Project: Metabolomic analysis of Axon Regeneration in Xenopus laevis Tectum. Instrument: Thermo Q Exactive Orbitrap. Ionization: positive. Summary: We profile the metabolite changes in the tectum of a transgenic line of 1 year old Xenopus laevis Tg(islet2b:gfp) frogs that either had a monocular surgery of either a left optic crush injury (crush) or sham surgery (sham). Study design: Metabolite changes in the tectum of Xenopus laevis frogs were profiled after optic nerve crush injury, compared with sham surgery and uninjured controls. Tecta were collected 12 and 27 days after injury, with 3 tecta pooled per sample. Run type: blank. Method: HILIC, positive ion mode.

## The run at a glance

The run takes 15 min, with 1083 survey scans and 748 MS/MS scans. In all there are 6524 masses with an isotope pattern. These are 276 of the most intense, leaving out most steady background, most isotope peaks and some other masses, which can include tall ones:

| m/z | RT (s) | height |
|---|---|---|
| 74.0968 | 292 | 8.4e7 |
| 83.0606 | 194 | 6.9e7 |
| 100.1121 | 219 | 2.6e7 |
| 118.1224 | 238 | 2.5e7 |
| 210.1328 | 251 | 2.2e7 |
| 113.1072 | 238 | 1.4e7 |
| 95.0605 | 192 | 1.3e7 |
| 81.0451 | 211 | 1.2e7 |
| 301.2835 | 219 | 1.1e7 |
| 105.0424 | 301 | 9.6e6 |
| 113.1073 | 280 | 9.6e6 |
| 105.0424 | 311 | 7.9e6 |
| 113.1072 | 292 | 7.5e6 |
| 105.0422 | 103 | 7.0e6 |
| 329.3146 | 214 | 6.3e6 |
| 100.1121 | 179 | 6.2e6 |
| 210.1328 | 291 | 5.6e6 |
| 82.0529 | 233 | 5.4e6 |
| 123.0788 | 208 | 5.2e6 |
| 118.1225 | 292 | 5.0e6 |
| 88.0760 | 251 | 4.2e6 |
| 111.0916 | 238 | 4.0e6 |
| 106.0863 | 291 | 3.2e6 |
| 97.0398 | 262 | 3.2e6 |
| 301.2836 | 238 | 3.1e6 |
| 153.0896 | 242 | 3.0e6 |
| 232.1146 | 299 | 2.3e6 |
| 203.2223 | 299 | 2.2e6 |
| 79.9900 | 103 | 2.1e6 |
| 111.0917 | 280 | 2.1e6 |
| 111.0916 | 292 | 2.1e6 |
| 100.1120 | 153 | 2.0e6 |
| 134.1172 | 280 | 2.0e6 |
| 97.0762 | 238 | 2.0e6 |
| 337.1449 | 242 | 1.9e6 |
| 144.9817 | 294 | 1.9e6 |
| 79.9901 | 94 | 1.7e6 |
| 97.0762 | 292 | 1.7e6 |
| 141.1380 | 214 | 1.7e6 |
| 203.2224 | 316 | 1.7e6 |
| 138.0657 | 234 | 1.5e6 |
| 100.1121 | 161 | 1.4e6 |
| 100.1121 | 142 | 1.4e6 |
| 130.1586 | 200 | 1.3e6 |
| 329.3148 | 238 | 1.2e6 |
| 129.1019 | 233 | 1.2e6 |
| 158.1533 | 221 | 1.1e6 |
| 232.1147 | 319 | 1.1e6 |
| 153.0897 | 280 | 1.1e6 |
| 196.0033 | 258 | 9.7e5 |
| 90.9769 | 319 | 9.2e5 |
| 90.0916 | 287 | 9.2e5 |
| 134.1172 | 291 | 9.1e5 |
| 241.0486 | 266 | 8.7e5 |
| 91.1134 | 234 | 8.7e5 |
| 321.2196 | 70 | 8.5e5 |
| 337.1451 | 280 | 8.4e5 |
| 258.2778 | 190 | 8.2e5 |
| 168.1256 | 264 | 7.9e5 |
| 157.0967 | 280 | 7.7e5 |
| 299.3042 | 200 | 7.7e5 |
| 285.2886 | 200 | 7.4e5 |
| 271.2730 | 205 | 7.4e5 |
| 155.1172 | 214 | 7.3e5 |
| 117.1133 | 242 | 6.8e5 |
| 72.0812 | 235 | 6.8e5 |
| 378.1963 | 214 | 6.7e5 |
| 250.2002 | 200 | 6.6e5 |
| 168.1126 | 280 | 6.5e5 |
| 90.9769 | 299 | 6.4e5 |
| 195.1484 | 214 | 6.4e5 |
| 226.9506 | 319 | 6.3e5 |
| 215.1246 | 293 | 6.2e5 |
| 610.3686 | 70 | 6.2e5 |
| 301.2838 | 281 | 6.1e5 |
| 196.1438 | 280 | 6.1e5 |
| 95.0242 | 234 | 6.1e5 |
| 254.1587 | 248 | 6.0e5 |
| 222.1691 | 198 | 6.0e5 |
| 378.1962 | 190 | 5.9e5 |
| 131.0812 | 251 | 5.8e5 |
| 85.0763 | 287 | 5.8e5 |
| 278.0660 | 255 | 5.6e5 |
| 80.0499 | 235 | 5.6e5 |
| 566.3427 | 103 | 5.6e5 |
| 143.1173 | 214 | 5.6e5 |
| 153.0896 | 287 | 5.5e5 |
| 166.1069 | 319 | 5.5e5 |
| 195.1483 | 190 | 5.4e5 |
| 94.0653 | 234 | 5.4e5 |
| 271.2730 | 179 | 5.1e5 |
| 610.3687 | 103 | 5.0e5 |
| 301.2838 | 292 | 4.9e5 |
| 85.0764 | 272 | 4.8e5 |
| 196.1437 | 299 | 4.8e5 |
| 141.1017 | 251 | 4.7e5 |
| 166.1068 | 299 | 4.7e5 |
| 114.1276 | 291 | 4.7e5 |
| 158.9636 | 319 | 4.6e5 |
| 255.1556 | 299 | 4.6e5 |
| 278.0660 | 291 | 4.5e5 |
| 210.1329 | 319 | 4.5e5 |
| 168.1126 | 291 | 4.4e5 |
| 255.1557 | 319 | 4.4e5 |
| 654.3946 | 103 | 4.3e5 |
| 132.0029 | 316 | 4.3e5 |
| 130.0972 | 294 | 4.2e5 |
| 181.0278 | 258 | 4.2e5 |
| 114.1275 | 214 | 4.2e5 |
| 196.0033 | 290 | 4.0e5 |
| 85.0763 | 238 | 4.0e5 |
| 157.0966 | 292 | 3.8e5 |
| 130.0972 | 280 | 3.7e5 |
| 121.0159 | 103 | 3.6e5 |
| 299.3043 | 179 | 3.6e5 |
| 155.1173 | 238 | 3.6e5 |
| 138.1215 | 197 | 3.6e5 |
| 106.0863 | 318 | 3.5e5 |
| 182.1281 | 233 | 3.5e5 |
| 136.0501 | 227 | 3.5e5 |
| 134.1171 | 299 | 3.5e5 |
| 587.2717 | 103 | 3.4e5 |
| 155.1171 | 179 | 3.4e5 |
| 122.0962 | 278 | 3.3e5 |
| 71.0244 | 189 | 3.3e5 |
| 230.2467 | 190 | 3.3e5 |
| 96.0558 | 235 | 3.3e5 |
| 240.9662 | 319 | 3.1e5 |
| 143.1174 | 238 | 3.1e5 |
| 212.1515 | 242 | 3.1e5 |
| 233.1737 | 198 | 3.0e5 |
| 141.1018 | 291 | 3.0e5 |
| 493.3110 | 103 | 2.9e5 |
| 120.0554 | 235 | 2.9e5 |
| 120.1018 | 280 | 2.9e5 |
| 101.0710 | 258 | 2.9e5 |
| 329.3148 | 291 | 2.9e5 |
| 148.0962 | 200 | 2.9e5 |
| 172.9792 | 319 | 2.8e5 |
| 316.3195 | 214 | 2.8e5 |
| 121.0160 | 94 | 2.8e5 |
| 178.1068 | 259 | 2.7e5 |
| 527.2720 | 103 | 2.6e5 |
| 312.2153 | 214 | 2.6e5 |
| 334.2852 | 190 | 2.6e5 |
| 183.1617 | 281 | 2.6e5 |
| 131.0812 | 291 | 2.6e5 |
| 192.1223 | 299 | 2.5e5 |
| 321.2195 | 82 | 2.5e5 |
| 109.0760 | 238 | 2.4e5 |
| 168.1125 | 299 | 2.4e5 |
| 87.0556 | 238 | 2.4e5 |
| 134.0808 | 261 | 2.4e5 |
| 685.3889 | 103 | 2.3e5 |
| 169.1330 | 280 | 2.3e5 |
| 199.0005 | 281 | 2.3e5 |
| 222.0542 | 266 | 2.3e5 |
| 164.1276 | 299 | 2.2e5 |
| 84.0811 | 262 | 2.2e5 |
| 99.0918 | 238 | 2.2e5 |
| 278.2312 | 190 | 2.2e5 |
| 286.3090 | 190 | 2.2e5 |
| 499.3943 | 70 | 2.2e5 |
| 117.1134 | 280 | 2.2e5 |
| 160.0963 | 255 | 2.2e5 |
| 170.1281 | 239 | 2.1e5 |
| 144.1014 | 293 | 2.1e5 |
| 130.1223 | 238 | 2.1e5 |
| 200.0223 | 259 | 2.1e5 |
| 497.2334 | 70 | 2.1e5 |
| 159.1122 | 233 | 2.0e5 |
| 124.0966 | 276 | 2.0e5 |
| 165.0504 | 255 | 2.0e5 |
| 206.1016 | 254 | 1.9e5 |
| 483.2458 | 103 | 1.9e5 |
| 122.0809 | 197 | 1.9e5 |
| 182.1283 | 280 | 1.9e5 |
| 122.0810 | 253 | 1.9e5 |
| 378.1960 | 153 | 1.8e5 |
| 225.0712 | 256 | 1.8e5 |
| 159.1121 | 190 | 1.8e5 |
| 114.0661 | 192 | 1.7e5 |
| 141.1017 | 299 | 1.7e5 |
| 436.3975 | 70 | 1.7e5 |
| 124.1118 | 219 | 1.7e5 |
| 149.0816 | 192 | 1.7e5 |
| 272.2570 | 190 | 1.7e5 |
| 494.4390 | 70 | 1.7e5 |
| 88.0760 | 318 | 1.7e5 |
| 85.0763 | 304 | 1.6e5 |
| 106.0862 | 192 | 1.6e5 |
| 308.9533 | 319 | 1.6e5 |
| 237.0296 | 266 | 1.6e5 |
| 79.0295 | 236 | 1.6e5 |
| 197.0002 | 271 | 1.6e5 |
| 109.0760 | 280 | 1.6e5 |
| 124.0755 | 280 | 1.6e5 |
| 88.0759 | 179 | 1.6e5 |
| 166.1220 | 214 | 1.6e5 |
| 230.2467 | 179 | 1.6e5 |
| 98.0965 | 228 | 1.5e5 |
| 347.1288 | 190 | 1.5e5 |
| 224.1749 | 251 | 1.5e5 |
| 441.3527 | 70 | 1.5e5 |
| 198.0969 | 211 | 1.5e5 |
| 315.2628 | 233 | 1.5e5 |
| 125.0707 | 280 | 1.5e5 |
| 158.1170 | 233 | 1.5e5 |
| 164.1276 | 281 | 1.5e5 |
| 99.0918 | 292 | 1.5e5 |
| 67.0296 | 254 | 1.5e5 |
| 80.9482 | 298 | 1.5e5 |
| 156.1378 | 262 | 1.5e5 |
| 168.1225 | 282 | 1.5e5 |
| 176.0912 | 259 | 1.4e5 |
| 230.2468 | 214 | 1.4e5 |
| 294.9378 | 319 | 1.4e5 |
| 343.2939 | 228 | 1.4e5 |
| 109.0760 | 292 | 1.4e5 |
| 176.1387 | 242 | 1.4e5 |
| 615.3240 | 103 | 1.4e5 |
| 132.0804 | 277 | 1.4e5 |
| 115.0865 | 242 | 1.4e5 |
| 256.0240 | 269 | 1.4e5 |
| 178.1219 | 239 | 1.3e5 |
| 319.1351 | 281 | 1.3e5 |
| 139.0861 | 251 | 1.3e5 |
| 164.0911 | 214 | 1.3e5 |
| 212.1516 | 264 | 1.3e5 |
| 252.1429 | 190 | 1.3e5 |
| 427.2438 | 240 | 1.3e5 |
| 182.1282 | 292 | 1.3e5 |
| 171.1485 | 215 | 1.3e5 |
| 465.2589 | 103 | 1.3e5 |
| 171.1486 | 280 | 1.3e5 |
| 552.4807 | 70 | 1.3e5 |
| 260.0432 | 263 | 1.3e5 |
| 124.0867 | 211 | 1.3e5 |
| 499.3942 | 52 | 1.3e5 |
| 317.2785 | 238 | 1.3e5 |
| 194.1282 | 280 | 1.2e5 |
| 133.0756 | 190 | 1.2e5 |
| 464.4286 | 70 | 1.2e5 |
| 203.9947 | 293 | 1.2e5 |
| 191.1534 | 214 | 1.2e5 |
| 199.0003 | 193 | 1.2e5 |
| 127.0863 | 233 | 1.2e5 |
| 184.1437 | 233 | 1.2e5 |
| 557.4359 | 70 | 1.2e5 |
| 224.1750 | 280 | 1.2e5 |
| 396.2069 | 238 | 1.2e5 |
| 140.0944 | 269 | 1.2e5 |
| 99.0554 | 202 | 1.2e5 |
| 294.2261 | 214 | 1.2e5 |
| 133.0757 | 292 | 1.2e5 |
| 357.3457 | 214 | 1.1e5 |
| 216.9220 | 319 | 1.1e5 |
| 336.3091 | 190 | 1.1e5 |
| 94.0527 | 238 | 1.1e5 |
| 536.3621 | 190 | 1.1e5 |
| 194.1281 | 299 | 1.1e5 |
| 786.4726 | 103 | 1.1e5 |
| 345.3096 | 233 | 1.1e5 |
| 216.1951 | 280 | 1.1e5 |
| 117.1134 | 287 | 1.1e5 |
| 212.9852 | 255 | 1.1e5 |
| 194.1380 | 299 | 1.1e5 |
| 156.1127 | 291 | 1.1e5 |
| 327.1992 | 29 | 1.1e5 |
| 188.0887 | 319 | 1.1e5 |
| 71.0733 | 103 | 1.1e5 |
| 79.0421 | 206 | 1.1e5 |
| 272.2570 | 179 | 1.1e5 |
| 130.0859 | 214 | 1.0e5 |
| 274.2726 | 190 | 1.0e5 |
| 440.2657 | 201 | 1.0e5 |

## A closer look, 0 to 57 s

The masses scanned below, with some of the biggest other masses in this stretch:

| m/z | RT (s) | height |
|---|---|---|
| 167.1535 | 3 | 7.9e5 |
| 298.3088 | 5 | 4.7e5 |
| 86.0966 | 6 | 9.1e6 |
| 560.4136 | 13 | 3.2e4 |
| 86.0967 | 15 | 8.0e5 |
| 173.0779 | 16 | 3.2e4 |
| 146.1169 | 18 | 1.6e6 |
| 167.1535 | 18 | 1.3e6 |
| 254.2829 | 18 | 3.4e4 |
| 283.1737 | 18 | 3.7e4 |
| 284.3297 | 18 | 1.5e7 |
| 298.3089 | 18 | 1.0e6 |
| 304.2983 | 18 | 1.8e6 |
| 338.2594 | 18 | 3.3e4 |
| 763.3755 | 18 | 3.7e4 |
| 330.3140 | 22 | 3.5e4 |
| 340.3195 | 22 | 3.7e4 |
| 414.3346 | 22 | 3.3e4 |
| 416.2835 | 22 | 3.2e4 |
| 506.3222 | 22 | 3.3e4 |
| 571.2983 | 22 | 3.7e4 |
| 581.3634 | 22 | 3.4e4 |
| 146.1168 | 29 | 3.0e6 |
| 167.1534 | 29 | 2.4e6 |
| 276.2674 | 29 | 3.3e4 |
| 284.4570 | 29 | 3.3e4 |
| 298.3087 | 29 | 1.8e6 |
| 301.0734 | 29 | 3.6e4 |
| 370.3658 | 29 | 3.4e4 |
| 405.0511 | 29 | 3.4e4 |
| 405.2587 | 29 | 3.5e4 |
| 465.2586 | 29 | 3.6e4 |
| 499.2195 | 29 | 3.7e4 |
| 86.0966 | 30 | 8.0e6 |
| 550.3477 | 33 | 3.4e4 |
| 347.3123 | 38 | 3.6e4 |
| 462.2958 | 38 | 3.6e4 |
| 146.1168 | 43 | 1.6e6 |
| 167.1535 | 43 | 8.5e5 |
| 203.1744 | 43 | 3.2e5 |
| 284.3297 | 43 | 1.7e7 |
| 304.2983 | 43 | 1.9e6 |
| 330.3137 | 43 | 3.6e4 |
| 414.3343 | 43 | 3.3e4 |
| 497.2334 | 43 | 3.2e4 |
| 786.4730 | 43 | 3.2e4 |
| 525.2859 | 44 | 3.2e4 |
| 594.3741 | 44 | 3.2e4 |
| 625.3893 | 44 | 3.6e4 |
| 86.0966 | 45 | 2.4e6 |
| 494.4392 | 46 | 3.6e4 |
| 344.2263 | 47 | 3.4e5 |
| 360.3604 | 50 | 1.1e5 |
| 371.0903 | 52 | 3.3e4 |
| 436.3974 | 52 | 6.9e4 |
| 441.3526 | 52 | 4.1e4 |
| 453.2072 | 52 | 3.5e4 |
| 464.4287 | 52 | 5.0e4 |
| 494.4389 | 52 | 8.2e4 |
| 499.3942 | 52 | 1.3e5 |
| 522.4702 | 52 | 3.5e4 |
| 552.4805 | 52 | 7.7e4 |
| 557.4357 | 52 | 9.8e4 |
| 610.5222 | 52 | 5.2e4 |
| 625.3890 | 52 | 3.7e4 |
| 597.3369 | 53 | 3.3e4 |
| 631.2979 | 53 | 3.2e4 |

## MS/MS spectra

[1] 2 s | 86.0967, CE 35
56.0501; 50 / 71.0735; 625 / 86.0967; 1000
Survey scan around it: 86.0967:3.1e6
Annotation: Ion formula probably C5H12N+.
Structure candidates, most likely first:
  n,n,n-trimethylethenaminium, C=C[N+](C)(C)C as [M]+ (0.17)
  diethyl(methanidylidene)azanium, [CH-]=[N+](CC)CC as [M+H]+ (0.07)
  N-ethenyl-N-methylethanamine, C=CN(C)CC as [M+H]+ (0.03)
  none of these (0.73)
Peak assignments:
  56.0501 C3H6N+ (loss of C2H6)
  86.0967 precursor

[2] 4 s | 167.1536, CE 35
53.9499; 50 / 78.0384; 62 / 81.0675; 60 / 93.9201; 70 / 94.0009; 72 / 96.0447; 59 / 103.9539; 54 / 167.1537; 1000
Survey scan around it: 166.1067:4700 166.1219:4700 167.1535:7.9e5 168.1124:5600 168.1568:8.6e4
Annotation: Composition C10H19N2+; not identified further. A better scan would help confirm this.

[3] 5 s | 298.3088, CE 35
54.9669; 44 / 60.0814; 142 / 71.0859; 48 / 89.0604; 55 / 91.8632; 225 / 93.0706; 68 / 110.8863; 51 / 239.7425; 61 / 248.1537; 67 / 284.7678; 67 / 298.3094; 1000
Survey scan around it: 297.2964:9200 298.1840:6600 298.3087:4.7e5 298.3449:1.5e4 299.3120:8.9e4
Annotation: Ion formula probably C19H40NO+. A better scan would help confirm this.

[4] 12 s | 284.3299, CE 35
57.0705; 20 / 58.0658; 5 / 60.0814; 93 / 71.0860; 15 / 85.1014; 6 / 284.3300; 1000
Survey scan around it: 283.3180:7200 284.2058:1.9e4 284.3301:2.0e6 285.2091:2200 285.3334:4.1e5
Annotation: Ion C19H42N+, likely [M]+ of C19H42N; structure open. Class: Organonitrogen compounds.
Structure candidates for C19H42N [M]+, most likely first:
  cetrimonium, CCCCCCCCCCCCCCCC[N+](C)(C)C (0.14)
  none of these (0.86)
Peak assignments:
  57.0705 C4H9+
  58.0658 C3H8N+
  60.0814 C3H10N+
  71.0860 C5H11+
  85.1014 C6H13+
  284.3300 precursor

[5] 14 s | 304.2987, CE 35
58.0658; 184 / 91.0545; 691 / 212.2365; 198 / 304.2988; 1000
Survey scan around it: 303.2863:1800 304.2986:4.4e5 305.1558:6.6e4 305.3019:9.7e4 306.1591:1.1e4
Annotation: Benzododecinium, CCCCCCCCCCCC[N+](C)(C)Cc1ccccc1 or a close isomer (C21H38N, [M]+). Class: Benzene and substituted derivatives.
Peak assignments:
  58.0658 C3H8N+
  91.0545 C7H7+
  212.2365 C14H30N+ (loss of C7H8)
  304.2988 precursor

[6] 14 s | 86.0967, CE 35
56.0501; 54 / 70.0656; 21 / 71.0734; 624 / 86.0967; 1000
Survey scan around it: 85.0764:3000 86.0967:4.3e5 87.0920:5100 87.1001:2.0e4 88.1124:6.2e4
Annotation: Ion formula probably C5H12N+.
Structure candidates, most likely first:
  n,n,n-trimethylethenaminium, C=C[N+](C)(C)C as [M]+ (0.17)
  diethyl(methanidylidene)azanium, [CH-]=[N+](CC)CC as [M+H]+ (0.07)
  N-ethenyl-N-methylethanamine, C=CN(C)CC as [M+H]+ (0.03)
  none of these (0.73)
Peak assignments:
  56.0501 C3H6N+ (loss of C2H6)
  86.0967 precursor

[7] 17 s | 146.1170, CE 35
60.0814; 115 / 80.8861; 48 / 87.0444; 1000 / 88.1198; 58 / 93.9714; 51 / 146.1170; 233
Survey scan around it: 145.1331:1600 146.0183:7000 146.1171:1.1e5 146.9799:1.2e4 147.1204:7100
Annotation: Composition C7H16NO2+; not identified further.
Peak assignments:
  60.0814 C3H10N+ (loss of C4H6O2)
  87.0444 C4H7O2+ (loss of C3H9N)
  146.1170 precursor

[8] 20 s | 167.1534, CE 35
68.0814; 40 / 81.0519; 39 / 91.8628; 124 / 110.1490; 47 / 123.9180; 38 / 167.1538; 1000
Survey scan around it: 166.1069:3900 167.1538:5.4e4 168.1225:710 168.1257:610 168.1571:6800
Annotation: Ion formula probably C10H19N2+. A better scan would help confirm this.

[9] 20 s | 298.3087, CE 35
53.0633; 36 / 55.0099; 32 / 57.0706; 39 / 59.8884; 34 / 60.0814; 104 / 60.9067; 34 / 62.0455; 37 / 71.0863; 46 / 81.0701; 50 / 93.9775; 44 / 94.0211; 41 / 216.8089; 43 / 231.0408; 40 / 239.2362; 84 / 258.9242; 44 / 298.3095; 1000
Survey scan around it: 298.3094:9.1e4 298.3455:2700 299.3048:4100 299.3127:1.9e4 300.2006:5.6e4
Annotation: Composition C19H40NO+; not identified further. A better scan would help confirm this.

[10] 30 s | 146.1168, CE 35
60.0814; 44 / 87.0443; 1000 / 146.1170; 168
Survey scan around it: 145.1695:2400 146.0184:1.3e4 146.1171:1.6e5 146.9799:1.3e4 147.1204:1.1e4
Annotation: Tentatively Acetylcholine, CC(=O)OCC[N+](C)(C)C (C7H16NO2, [M]+).
Structure candidates for C7H16NO2 [M]+, most likely first:
  Acetylcholine, CC(=O)OCC[N+](C)(C)C (0.67)
  none of these (0.33)
Peak assignments:
  60.0814 C3H10N+ (loss of C4H6O2)
  87.0443 C4H7O2+ (loss of C3H9N)
  146.1170 precursor

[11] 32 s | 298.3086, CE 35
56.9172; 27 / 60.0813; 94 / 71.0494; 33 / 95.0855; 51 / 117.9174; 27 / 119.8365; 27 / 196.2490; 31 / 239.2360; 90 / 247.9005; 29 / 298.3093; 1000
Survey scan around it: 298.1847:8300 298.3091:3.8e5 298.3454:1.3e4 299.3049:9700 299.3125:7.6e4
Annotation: Ion formula probably C19H40NO+. A better scan would help confirm this.
Peak assignments:
  60.0813 C3H10N+
  71.0494 C4H7O+
  95.0855 C7H11+
  239.2360 C16H31O+ (loss of C3H9N)
  298.3093 precursor

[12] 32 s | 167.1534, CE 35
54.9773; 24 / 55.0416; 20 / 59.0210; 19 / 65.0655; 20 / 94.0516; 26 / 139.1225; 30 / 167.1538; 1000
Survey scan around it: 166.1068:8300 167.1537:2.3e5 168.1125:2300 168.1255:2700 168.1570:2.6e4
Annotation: Composition C10H19N2+; not identified further. A better scan would help confirm this.

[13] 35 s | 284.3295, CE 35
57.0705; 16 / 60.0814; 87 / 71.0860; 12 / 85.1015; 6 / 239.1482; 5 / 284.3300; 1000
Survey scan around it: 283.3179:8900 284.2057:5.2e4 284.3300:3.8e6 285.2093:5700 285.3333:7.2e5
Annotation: Ion C19H42N+, likely [M]+ of C19H42N; structure open. Class: Organonitrogen compounds.
Structure candidates for C19H42N [M]+, most likely first:
  cetrimonium, CCCCCCCCCCCCCCCC[N+](C)(C)C (0.14)
  none of these (0.86)
Peak assignments:
  57.0705 C4H9+
  60.0814 C3H10N+
  71.0860 C5H11+
  85.1015 C6H13+
  284.3300 precursor

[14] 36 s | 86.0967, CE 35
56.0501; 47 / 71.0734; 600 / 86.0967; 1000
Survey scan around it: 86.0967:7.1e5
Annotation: Ion formula probably C5H12N+.
Structure candidates, most likely first:
  n,n,n-trimethylethenaminium, C=C[N+](C)(C)C as [M]+ (0.17)
  diethyl(methanidylidene)azanium, [CH-]=[N+](CC)CC as [M+H]+ (0.07)
  N-ethenyl-N-methylethanamine, C=CN(C)CC as [M+H]+ (0.03)
  none of these (0.73)
Peak assignments:
  56.0501 C3H6N+ (loss of C2H6)
  86.0967 precursor

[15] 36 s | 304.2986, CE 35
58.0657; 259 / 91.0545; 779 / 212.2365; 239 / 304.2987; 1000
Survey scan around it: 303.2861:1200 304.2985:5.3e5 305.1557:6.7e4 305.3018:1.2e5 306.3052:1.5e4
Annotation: Benzododecinium, CCCCCCCCCCCC[N+](C)(C)Cc1ccccc1 or a close isomer (C21H38N, [M]+).
Peak assignments:
  58.0657 C3H8N+
  91.0545 C7H7+
  212.2365 C14H30N+ (loss of C7H8)
  304.2987 precursor

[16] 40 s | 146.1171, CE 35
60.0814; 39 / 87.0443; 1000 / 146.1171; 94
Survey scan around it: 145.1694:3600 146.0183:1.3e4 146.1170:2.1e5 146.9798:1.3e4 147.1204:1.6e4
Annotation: Composition C7H16NO2+; not identified further.
Peak assignments:
  87.0443 C4H7O2+ (loss of C3H9N)
  146.1171 precursor

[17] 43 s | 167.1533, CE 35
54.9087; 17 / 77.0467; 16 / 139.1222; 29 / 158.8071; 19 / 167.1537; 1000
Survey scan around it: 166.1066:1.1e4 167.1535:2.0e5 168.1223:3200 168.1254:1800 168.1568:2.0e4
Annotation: Composition C10H19N2+; not identified further. A better scan would help confirm this.

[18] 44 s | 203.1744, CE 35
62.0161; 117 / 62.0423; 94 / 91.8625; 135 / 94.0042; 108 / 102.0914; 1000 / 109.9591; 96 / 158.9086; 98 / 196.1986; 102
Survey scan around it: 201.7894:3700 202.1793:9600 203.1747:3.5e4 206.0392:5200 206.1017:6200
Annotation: Ion formula probably C10H23N2O2+. A better scan would help confirm this.
Peak assignments:
  102.0914 C5H12NO+

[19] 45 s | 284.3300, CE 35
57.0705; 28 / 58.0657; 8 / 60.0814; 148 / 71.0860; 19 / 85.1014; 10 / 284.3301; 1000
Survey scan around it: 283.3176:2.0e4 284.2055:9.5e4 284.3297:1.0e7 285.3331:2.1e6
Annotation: Ion C19H42N+, likely [M]+ of C19H42N; structure open.
Structure candidates for C19H42N [M]+, most likely first:
  cetrimonium, CCCCCCCCCCCCCCCC[N+](C)(C)C (0.14)
  none of these (0.86)
Peak assignments:
  57.0705 C4H9+
  58.0657 C3H8N+
  60.0814 C3H10N+
  71.0860 C5H11+
  85.1014 C6H13+
  284.3301 precursor

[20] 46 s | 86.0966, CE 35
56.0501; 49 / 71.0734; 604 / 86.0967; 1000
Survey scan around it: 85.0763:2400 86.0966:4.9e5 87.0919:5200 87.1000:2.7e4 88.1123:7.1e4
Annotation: Ion formula probably C5H12N+.
Structure candidates, most likely first:
  n,n,n-trimethylethenaminium, C=C[N+](C)(C)C as [M]+ (0.17)
  diethyl(methanidylidene)azanium, [CH-]=[N+](CC)CC as [M+H]+ (0.07)
  N-ethenyl-N-methylethanamine, C=CN(C)CC as [M+H]+ (0.03)
  none of these (0.73)
Peak assignments:
  56.0501 C3H6N+ (loss of C2H6)
  86.0967 precursor

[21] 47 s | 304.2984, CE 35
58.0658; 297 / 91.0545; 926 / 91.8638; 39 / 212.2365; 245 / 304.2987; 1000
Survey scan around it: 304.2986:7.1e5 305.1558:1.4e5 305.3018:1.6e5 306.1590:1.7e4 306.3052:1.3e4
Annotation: Benzododecinium, CCCCCCCCCCCC[N+](C)(C)Cc1ccccc1 or a close isomer (C21H38N, [M]+). Class: Benzene and substituted derivatives.
Peak assignments:
  58.0658 C3H8N+
  91.0545 C7H7+
  212.2365 C14H30N+ (loss of C7H8)
  304.2987 precursor

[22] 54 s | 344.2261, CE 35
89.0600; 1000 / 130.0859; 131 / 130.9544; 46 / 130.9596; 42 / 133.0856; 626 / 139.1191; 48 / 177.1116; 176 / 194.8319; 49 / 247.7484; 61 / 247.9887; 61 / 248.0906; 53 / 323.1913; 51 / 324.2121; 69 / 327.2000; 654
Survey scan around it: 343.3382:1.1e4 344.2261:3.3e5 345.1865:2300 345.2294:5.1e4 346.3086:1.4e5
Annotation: C14H30O8, seen as [M+NH4]+; assigned to heptaethylene glycol, OCCOCCOCCOCCOCCOCCOCCO.
Structure candidates for C14H30O8 [M+NH4]+, most likely first:
  heptaethylene glycol, OCCOCCOCCOCCOCCOCCOCCO (0.93)
  none of these (0.07)
Peak assignments:
  89.0600 C4H9O2+
  133.0856 C6H13O3+
  177.1116 C8H17O4+

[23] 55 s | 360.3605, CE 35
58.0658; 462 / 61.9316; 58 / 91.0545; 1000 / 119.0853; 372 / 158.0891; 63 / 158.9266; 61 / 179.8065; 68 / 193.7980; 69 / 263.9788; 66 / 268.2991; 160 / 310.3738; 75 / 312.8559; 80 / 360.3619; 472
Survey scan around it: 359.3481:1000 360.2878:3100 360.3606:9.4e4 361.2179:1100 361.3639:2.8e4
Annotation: Ion C25H46N+, likely [M]+ of C25H46N; structure open. Class: Benzene and substituted derivatives.
Structure candidates for C25H46N [M]+, most likely first:
  (4-ethylphenyl)methyl-dimethyl-tetradecylazanium, CCCCCCCCCCCCCC[N+](C)(C)Cc1ccc(CC)cc1 (0.49)
  Cetalkonium, CCCCCCCCCCCCCCCC[N+](C)(C)Cc1ccccc1 (0.13)
  none of these (0.38)
Peak assignments:
  58.0658 C3H8N+
  91.0545 C7H7+
  119.0853 C9H11+
  268.2991 C18H38N+ (loss of C7H8)
  360.3619 precursor

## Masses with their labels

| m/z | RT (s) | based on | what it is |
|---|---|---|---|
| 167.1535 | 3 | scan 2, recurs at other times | probably C10H19N2+ (perhaps background, or a peak's tail) |
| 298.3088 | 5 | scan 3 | tentatively C19H40NO+ |
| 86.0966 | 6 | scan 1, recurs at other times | tentatively C5H12N+ (perhaps background, or a peak's tail) |
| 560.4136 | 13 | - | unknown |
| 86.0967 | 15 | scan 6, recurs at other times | tentatively C5H12N+ (perhaps background, or a peak's tail) |
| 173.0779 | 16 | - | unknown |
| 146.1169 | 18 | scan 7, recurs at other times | C7H16NO2+ (perhaps background, or a peak's tail) |
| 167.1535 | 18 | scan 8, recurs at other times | tentatively C10H19N2+ (perhaps background, or a peak's tail) |
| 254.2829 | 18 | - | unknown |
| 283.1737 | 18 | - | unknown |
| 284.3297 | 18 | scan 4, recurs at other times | probably C19H42N [M]+ (perhaps background, or a peak's tail) |
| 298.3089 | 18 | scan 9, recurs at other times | probably C19H40NO+ (perhaps background, or a peak's tail) |
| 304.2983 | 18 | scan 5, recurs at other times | Benzododecinium or an isomer, C21H38N [M]+, usually a lab contaminant (perhaps background, or a peak's tail) |
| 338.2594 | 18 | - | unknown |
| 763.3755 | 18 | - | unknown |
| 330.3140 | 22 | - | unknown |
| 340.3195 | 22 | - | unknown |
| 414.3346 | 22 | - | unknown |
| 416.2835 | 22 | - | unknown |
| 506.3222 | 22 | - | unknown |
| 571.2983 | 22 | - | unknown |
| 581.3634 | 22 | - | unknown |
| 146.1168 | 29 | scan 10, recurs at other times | tentatively Acetylcholine, C7H16NO2 [M]+ (perhaps background, or a peak's tail) |
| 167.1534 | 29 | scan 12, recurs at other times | probably C10H19N2+ (perhaps background, or a peak's tail) |
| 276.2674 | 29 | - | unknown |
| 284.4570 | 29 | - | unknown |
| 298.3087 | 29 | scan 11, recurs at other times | tentatively C19H40NO+ (perhaps background, or a peak's tail) |
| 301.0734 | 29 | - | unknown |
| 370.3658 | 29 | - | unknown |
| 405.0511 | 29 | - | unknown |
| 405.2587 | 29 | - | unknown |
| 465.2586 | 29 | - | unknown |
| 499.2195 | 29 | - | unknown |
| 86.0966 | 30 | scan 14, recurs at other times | tentatively C5H12N+ (perhaps background, or a peak's tail) |
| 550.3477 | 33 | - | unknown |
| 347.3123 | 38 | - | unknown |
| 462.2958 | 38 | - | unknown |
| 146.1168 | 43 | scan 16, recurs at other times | C7H16NO2+ (perhaps background, or a peak's tail) |
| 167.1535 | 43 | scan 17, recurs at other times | probably C10H19N2+ (perhaps background, or a peak's tail) |
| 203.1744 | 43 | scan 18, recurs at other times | tentatively C10H23N2O2+ (perhaps background, or a peak's tail) |
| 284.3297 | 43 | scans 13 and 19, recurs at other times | probably C19H42N [M]+ (perhaps background, or a peak's tail) |
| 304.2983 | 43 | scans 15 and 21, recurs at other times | Benzododecinium or an isomer, C21H38N [M]+, usually a lab contaminant (perhaps background, or a peak's tail) |
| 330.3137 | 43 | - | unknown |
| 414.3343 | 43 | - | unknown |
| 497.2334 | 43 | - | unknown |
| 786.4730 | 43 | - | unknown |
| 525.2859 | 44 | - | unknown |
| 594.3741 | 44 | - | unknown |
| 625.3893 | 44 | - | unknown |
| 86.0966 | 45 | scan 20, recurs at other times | tentatively C5H12N+ (perhaps background, or a peak's tail) |
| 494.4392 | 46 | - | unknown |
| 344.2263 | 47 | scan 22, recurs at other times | heptaethylene glycol, C14H30O8 [M+NH4]+, usually a lab contaminant (perhaps background, or a peak's tail) |
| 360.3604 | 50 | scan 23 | probably C25H46N [M]+ |
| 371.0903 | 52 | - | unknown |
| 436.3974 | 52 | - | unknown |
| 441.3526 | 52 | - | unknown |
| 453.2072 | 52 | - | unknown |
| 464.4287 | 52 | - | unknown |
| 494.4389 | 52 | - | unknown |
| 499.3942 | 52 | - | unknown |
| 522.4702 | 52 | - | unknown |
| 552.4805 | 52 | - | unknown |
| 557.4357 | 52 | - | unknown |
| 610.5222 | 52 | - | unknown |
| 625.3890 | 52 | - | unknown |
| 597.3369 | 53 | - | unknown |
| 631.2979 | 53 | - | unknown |